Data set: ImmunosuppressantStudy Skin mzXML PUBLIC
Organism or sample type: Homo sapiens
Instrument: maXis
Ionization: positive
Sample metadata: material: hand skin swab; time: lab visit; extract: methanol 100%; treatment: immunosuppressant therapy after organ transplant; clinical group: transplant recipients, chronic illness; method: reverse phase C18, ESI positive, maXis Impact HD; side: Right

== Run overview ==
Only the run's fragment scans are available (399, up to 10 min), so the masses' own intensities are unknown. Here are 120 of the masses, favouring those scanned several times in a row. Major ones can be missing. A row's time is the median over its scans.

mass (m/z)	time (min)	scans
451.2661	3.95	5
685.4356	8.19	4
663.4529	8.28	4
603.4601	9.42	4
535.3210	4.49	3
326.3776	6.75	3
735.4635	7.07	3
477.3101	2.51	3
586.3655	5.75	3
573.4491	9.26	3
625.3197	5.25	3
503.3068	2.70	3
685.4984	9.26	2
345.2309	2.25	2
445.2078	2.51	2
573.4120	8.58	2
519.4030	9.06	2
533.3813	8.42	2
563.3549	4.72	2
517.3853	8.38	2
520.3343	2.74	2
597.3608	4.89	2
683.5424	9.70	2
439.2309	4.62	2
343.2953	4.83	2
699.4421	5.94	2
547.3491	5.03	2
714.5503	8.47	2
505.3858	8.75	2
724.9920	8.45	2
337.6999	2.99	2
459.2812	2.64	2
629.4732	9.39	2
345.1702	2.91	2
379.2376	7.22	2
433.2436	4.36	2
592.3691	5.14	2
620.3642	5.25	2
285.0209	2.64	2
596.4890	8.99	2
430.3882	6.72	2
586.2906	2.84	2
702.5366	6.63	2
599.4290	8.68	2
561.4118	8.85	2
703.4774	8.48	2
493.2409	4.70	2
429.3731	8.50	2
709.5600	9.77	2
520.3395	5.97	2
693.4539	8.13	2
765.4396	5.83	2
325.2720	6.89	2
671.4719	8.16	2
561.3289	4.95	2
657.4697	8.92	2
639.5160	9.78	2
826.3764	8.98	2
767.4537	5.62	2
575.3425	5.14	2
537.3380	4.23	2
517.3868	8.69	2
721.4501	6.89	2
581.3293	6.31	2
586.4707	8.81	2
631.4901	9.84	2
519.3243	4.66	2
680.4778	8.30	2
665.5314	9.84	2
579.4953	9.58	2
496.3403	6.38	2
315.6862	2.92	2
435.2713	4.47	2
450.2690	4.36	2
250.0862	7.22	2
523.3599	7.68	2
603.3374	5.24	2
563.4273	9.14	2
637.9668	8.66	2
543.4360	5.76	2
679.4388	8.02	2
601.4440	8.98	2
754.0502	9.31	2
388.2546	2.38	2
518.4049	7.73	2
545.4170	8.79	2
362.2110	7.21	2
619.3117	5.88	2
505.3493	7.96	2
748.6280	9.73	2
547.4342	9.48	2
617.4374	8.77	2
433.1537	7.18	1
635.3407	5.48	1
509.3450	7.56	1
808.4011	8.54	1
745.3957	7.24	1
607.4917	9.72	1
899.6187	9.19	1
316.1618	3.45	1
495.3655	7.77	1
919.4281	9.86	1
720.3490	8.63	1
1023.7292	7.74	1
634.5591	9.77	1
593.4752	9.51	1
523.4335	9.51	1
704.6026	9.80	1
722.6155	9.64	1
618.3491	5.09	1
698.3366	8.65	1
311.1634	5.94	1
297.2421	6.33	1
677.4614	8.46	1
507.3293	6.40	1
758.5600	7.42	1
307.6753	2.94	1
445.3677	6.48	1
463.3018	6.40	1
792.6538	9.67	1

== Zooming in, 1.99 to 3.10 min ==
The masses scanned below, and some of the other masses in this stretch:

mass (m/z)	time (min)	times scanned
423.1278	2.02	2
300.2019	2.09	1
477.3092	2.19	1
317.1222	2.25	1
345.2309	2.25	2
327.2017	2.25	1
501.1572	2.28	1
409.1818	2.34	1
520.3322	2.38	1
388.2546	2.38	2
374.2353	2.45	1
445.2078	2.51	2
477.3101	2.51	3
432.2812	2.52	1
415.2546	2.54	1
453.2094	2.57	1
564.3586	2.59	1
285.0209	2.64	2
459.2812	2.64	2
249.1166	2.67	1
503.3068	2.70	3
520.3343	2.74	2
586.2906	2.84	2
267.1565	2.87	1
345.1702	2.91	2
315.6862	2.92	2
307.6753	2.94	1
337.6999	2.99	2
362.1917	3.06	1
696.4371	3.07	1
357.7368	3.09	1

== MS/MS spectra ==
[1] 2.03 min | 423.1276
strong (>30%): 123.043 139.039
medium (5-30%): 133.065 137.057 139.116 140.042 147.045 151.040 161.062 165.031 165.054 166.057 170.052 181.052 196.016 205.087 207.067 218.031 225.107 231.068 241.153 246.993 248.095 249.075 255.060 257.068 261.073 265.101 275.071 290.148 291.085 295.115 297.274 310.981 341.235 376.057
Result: Tentatively Oc1ccc(C2Oc3cc(OC4OCC(O)C(O)C4O)cc(O)c3CC2O)cc1O or a related isomer (C20H22O10, [M+H]+). Class: Flavonoids.
Chance of each structure for C20H22O10 [M+H]+: Oc1ccc(C2Oc3cc(OC4OCC(O)C(O)C4O)cc(O)c3CC2O)cc1O (18%); OCC1OC(Oc2cc(O)c3c(c2)OC(c2ccc(O)c(O)c2)C(O)C3)C(O)C1O (7%); Oc1cc(O)c2c(c1)OC(c1ccc(O)c(O)c1)C(OC1OCC(O)C(O)C1O)C2 (4%); something else (71%)
Peak formulas, by exact mass: 291.085: C15H15O6+; 275.071: C18H11O3+; 249.075: C13H13O5+; 205.087: C12H13O3+; 165.054: C9H9O3+; 151.040: C8H7O3+; 147.045: C9H7O2+; 139.039: C7H7O3+; 133.065: C9H9O+; 123.043: C7H7O2+

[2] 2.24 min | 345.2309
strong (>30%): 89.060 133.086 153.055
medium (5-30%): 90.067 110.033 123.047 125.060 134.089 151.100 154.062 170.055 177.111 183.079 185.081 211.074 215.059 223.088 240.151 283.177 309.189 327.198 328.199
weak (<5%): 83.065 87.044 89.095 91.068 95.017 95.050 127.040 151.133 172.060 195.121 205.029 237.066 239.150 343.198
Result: Fragments with one fitting formula: 89.060 C4H9O2+.

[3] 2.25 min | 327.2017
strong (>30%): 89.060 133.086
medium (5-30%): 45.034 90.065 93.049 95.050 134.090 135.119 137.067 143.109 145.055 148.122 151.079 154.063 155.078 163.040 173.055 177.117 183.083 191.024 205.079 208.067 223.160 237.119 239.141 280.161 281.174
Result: [M+H]+ of C14H30O8, probably heptaethylene glycol, OCCOCCOCCOCCOCCOCCOCCO. Class: Organooxygen compounds.
Chance of each structure for C14H30O8 [M+H]+: heptaethylene glycol, OCCOCCOCCOCCOCCOCCOCCO (78%); something else (22%)
Peak formulas, by exact mass: 95.050: C6H7O+; 89.060: C4H9O2+ (piece *CCOCCO); 45.034: C2H5O+

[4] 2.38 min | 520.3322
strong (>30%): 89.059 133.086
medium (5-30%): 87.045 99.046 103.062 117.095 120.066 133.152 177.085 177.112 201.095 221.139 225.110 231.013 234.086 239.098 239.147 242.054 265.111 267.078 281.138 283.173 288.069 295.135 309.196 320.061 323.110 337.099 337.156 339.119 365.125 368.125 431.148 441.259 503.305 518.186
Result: [M+NH4]+ of C22H46O12, probably undecaethylene glycol, OCCOCCOCCOCCOCCOCCOCCOCCOCCOCCOCCO. Class: Organooxygen compounds.
Chance of each structure for C22H46O12 [M+NH4]+: undecaethylene glycol, OCCOCCOCCOCCOCCOCCOCCOCCOCCOCCOCCO (85%); something else (15%)
Peak formulas, by exact mass: 503.305: C22H47O12+ (loss of NH3); 281.138: C15H21O5+; 221.139: C10H21O5+ (piece *CCOCCOCCOCCOCCO); 177.112: C8H17O4+ (piece *CCOCCOCCOCCO); 89.059: C4H9O2+ (piece *CCOCCO)

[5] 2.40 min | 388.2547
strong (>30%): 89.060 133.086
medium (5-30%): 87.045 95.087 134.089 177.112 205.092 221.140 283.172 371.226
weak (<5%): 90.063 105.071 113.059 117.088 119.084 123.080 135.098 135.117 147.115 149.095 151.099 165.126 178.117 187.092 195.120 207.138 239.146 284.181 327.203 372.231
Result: [M+NH4]+ of C16H34O9, probably Octaethylene glycol, OCCOCCOCCOCCOCCOCCOCCOCCO. Class: Organooxygen compounds.
Chance of each structure for C16H34O9 [M+NH4]+: Octaethylene glycol, OCCOCCOCCOCCOCCOCCOCCOCCO (90%); something else (10%)
Peak formulas, by exact mass: 371.226: C16H35O9+ (loss of NH3); 327.203: C14H31O8+ (piece *OCCOCCOCCOCCOCCOCCOCCO); 177.112: C8H17O4+ (piece *CCOCCOCCOCCO); 123.080: C8H11O+; 95.087: C7H11+; 89.060: C4H9O2+ (piece *CCOCCO)

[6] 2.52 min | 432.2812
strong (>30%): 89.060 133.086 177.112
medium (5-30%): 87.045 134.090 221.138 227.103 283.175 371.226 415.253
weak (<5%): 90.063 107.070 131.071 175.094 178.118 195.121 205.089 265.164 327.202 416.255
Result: [M+NH4]+ of C18H38O10, probably Nonaethylene glycol, OCCOCCOCCOCCOCCOCCOCCOCCOCCO. Class: Organooxygen compounds.
Chance of each structure for C18H38O10 [M+NH4]+: Nonaethylene glycol, OCCOCCOCCOCCOCCOCCOCCOCCOCCO (86%); something else (14%)
Peak formulas, by exact mass: 415.253: C18H39O10+ (loss of NH3); 371.226: C16H35O9+ (piece *OCCOCCOCCOCCOCCOCCOCCOCCO); 283.175: C12H27O7+ (piece *OCCOCCOCCOCCOCCOCCO); 221.138: C10H21O5+ (piece *CCOCCOCCOCCOCCO); 177.112: C8H17O4+ (piece *CCOCCOCCOCCO); 131.071: C6H11O3+; 89.060: C4H9O2+ (piece *CCOCCO)

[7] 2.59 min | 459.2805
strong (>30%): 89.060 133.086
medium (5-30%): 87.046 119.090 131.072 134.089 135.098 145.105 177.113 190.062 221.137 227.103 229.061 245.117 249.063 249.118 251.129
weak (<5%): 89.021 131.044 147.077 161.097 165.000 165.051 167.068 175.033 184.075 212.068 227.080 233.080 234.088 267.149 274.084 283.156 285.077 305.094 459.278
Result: [M+H]+ of C20H42O11, probably decaethylene glycol, OCCOCCOCCOCCOCCOCCOCCOCCOCCOCCO. Class: Organooxygen compounds.
Chance of each structure for C20H42O11 [M+H]+: decaethylene glycol, OCCOCCOCCOCCOCCOCCOCCOCCOCCOCCO (82%); something else (18%)
Peak formulas, by exact mass: 459.278: C20H43O11+ (precursor); 251.129: C14H19O4+; 245.117: C15H17O3+; 233.080: C13H13O4+; 221.137: C10H21O5+ (piece *CCOCCOCCOCCOCCO); 177.113: C8H17O4+ (piece *CCOCCOCCOCCO); 161.097: C11H13O+; 89.060: C4H9O2+ (piece *CCOCCO)

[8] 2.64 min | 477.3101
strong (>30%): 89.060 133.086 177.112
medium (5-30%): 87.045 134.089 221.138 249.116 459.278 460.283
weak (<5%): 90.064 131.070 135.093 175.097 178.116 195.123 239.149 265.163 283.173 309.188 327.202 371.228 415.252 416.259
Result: Fragments with one fitting formula: 89.060 C4H9O2+, 87.045 C4H7O2+. Candidate ion formulas, none certain: C22H45N4O5S+, score 0.30.

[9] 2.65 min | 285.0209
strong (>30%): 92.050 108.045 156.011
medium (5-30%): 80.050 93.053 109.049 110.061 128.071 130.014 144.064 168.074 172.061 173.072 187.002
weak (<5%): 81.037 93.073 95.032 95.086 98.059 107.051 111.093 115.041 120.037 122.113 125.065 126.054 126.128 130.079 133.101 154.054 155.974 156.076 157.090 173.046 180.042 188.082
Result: [M+H]+ of C10H9ClN4O2S, probably Sulfachloropyridazine, Nc1ccc(S(=O)(=O)Nc2ccc(Cl)nn2)cc1. Class: Benzene and substituted derivatives.
Chance of each structure for C10H9ClN4O2S [M+H]+: Sulfachloropyridazine, Nc1ccc(S(=O)(=O)Nc2ccc(Cl)nn2)cc1 (85%); Sulfaclozine, Nc1ccc(S(=O)(=O)Nc2cncc(Cl)n2)cc1 (5%); something else (10%)
Peak formulas, by exact mass: 187.002: C5H4ClN4O2+ (loss of C5H6S); 173.046: C8H5N4O+; 156.011: C6H6NO2S+ (piece *S(=O)(=O)c1ccc(N)cc1); 110.061: C6H8NO+; 108.045: C6H6NO+; 92.050: C6H6N+ (piece *c1ccc(N)cc1); 80.050: C5H6N+

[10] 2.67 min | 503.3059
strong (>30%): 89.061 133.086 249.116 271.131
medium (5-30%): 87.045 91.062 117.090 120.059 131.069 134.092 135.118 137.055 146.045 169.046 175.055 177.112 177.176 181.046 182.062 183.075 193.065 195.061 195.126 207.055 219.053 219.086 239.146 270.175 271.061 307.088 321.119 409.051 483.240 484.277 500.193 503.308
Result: [M+H]+ of C22H46O12, probably undecaethylene glycol, OCCOCCOCCOCCOCCOCCOCCOCCOCCOCCOCCO. Class: Organooxygen compounds.
Chance of each structure for C22H46O12 [M+H]+: undecaethylene glycol, OCCOCCOCCOCCOCCOCCOCCOCCOCCOCCOCCO (85%); something else (15%)
Peak formulas, by exact mass: 503.308: C22H47O12+ (precursor); 307.088: C8H19O12+; 219.086: C9H15O6+; 193.065: C14H9O+; 177.112: C8H17O4+ (piece *CCOCCOCCOCCO); 131.069: C6H11O3+; 87.045: C4H7O2+

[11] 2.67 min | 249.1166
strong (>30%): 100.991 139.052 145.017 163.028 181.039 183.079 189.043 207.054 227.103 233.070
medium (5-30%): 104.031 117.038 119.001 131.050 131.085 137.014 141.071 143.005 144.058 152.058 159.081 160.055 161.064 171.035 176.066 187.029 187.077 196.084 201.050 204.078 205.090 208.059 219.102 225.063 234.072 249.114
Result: Fragments with one fitting formula: 131.085 C10H11+.

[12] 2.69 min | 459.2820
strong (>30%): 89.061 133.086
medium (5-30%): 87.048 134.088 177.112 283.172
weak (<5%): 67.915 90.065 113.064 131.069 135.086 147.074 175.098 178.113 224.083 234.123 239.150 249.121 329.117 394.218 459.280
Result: Ion formula C20H43O11+; adduct and structure open. A better scan would help confirm this.
Peak formulas, by exact mass: 459.280: C20H43O11+ (precursor); 239.150: C10H23O6+; 177.112: C8H17O4+

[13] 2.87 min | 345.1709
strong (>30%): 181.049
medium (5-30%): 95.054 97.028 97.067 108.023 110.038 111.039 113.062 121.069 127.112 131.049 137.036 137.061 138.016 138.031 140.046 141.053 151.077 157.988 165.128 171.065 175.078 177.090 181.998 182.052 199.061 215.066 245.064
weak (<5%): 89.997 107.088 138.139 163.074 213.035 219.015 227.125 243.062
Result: Ion C20H25O5+, likely [M+H]+ of C20H24O5; structure open. A better scan would help confirm this.
Chance of each structure: 3,4-Divanillyltetrahydrofuran, COc1cc(CC2COCC2Cc2ccc(O)c(OC)c2)ccc1O as [M+H]+ (10%); Secoisolariciresinol, COc1cc(CC(CO)C(CO)Cc2ccc(O)c(OC)c2)ccc1O as [M+H-H2O]+ (8%); something else (82%)
Peak formulas, by exact mass: 199.061: C9H11O5+; 181.049: C9H9O4+; 171.065: C8H11O4+; 165.128: C11H17O+; 137.061: C8H9O2+; 131.049: C9H7O+; 127.112: C8H15O+; 97.028: C5H5O2+

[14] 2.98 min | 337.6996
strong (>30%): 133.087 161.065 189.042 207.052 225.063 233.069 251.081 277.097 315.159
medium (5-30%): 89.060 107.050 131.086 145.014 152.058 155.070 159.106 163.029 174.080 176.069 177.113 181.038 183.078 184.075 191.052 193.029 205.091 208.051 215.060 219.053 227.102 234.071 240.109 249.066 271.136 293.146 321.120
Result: Fragments with one fitting formula: 131.086 C10H11+, 107.050 C7H7O+, 89.060 C4H9O2+.

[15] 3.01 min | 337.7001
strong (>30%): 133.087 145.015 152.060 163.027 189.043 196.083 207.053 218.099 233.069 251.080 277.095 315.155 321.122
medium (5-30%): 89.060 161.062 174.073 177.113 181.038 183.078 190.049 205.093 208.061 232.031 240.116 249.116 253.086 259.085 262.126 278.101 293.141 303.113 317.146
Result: Fragments with one fitting formula: 89.060 C4H9O2+.

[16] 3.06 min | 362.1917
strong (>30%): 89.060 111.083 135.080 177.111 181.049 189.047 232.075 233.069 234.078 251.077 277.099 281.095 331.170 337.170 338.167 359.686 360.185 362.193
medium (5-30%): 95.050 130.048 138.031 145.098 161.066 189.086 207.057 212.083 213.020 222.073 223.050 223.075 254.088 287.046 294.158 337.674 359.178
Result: Fragments with one fitting formula: 95.050 C6H7O+, 89.060 C4H9O2+.

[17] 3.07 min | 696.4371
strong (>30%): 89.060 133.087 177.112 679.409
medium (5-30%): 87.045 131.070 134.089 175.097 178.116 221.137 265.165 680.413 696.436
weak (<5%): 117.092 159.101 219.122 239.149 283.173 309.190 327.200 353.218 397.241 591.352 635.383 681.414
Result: [M+NH4]+ of C30H62O16, probably HO-PEG15-OH, OCCOCCOCCOCCOCCOCCOCCOCCOCCOCCOCCOCCOCCOCCOCCO. Class: Organooxygen compounds.
Chance of each structure for C30H62O16 [M+NH4]+: HO-PEG15-OH, OCCOCCOCCOCCOCCOCCOCCOCCOCCOCCOCCOCCOCCOCCOCCO (75%); something else (25%)
Peak formulas, by exact mass: 696.436: C30H66NO16+ (precursor); 679.409: C30H63O16+ (loss of NH3); 309.190: C14H29O7+ (piece *CCOCCOCCOCCOCCOCCOCCO); 265.165: C12H25O6+ (piece *CCOCCOCCOCCOCCOCCO); 221.137: C10H21O5+ (piece *CCOCCOCCOCCOCCO); 219.122: C10H19O5+; 177.112: C8H17O4+ (piece *CCOCCOCCOCCO); 175.097: C8H15O4+; 131.070: C6H11O3+; 89.060: C4H9O2+ (piece *CCOCCO); 87.045: C4H7O2+

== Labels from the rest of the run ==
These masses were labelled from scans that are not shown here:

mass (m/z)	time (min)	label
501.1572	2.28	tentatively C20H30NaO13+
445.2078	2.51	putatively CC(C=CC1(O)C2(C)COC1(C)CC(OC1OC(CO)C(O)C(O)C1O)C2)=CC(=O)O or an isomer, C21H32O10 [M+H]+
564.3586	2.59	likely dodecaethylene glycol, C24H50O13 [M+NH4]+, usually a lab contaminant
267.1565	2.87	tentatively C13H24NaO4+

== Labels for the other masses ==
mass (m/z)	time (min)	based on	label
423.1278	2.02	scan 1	tentatively Oc1ccc(C2Oc3cc(OC4OCC(O)C(O)C4O)cc(O)c3CC2O)cc1O or an isomer, C20H22O10 [M+H]+
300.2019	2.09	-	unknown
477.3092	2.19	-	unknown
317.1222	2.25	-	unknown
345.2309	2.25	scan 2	unknown
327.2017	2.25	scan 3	likely heptaethylene glycol, C14H30O8 [M+H]+, usually a lab contaminant
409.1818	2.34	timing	probably [M+K]+ of the molecule that gives 388.2546 (likely Octaethylene glycol), usually a lab contaminant
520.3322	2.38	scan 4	likely undecaethylene glycol, C22H46O12 [M+NH4]+, usually a lab contaminant
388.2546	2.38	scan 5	likely Octaethylene glycol, C16H34O9 [M+NH4]+, usually a lab contaminant
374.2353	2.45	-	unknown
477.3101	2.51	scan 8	unknown
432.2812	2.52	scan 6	likely Nonaethylene glycol, C18H38O10 [M+NH4]+, usually a lab contaminant
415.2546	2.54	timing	probably [M+H]+ of the molecule that gives 432.2812 (likely Nonaethylene glycol), usually a lab contaminant
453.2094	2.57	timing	probably [M+K]+ of the molecule that gives 432.2812 (likely Nonaethylene glycol), usually a lab contaminant
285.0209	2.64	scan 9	likely Sulfachloropyridazine, C10H9ClN4O2S [M+H]+, often an added standard
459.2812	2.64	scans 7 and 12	likely decaethylene glycol, C20H42O11 [M+H]+, usually a lab contaminant
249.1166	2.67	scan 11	unknown
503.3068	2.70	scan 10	likely undecaethylene glycol, C22H46O12 [M+H]+, usually a lab contaminant
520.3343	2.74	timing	probably [M+NH4]+ of the molecule that gives 503.3068 (likely undecaethylene glycol), usually a lab contaminant
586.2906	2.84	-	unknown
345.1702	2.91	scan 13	probably C20H24O5 [M+H]+
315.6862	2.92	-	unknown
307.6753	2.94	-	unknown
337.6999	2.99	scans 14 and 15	unknown
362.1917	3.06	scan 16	unknown
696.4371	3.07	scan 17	likely HO-PEG15-OH, C30H62O16 [M+NH4]+, usually a lab contaminant
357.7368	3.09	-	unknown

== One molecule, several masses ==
- At 2.38 min, 2 masses probably come from one molecule, likely Octaethylene glycol (C16H34O9), usually a lab contaminant: 388.2546 [M+NH4]+ and 409.1818 [M+K]+.
- At 2.52 min, 3 masses probably come from one molecule, likely Nonaethylene glycol (C18H38O10), usually a lab contaminant: 432.2812 [M+NH4]+, 415.2546 [M+H]+ and 453.2094 [M+K]+.
- At 2.70 min, 2 masses probably come from one molecule, likely undecaethylene glycol (C22H46O12), usually a lab contaminant: 503.3068 [M+H]+ and 520.3343 [M+NH4]+.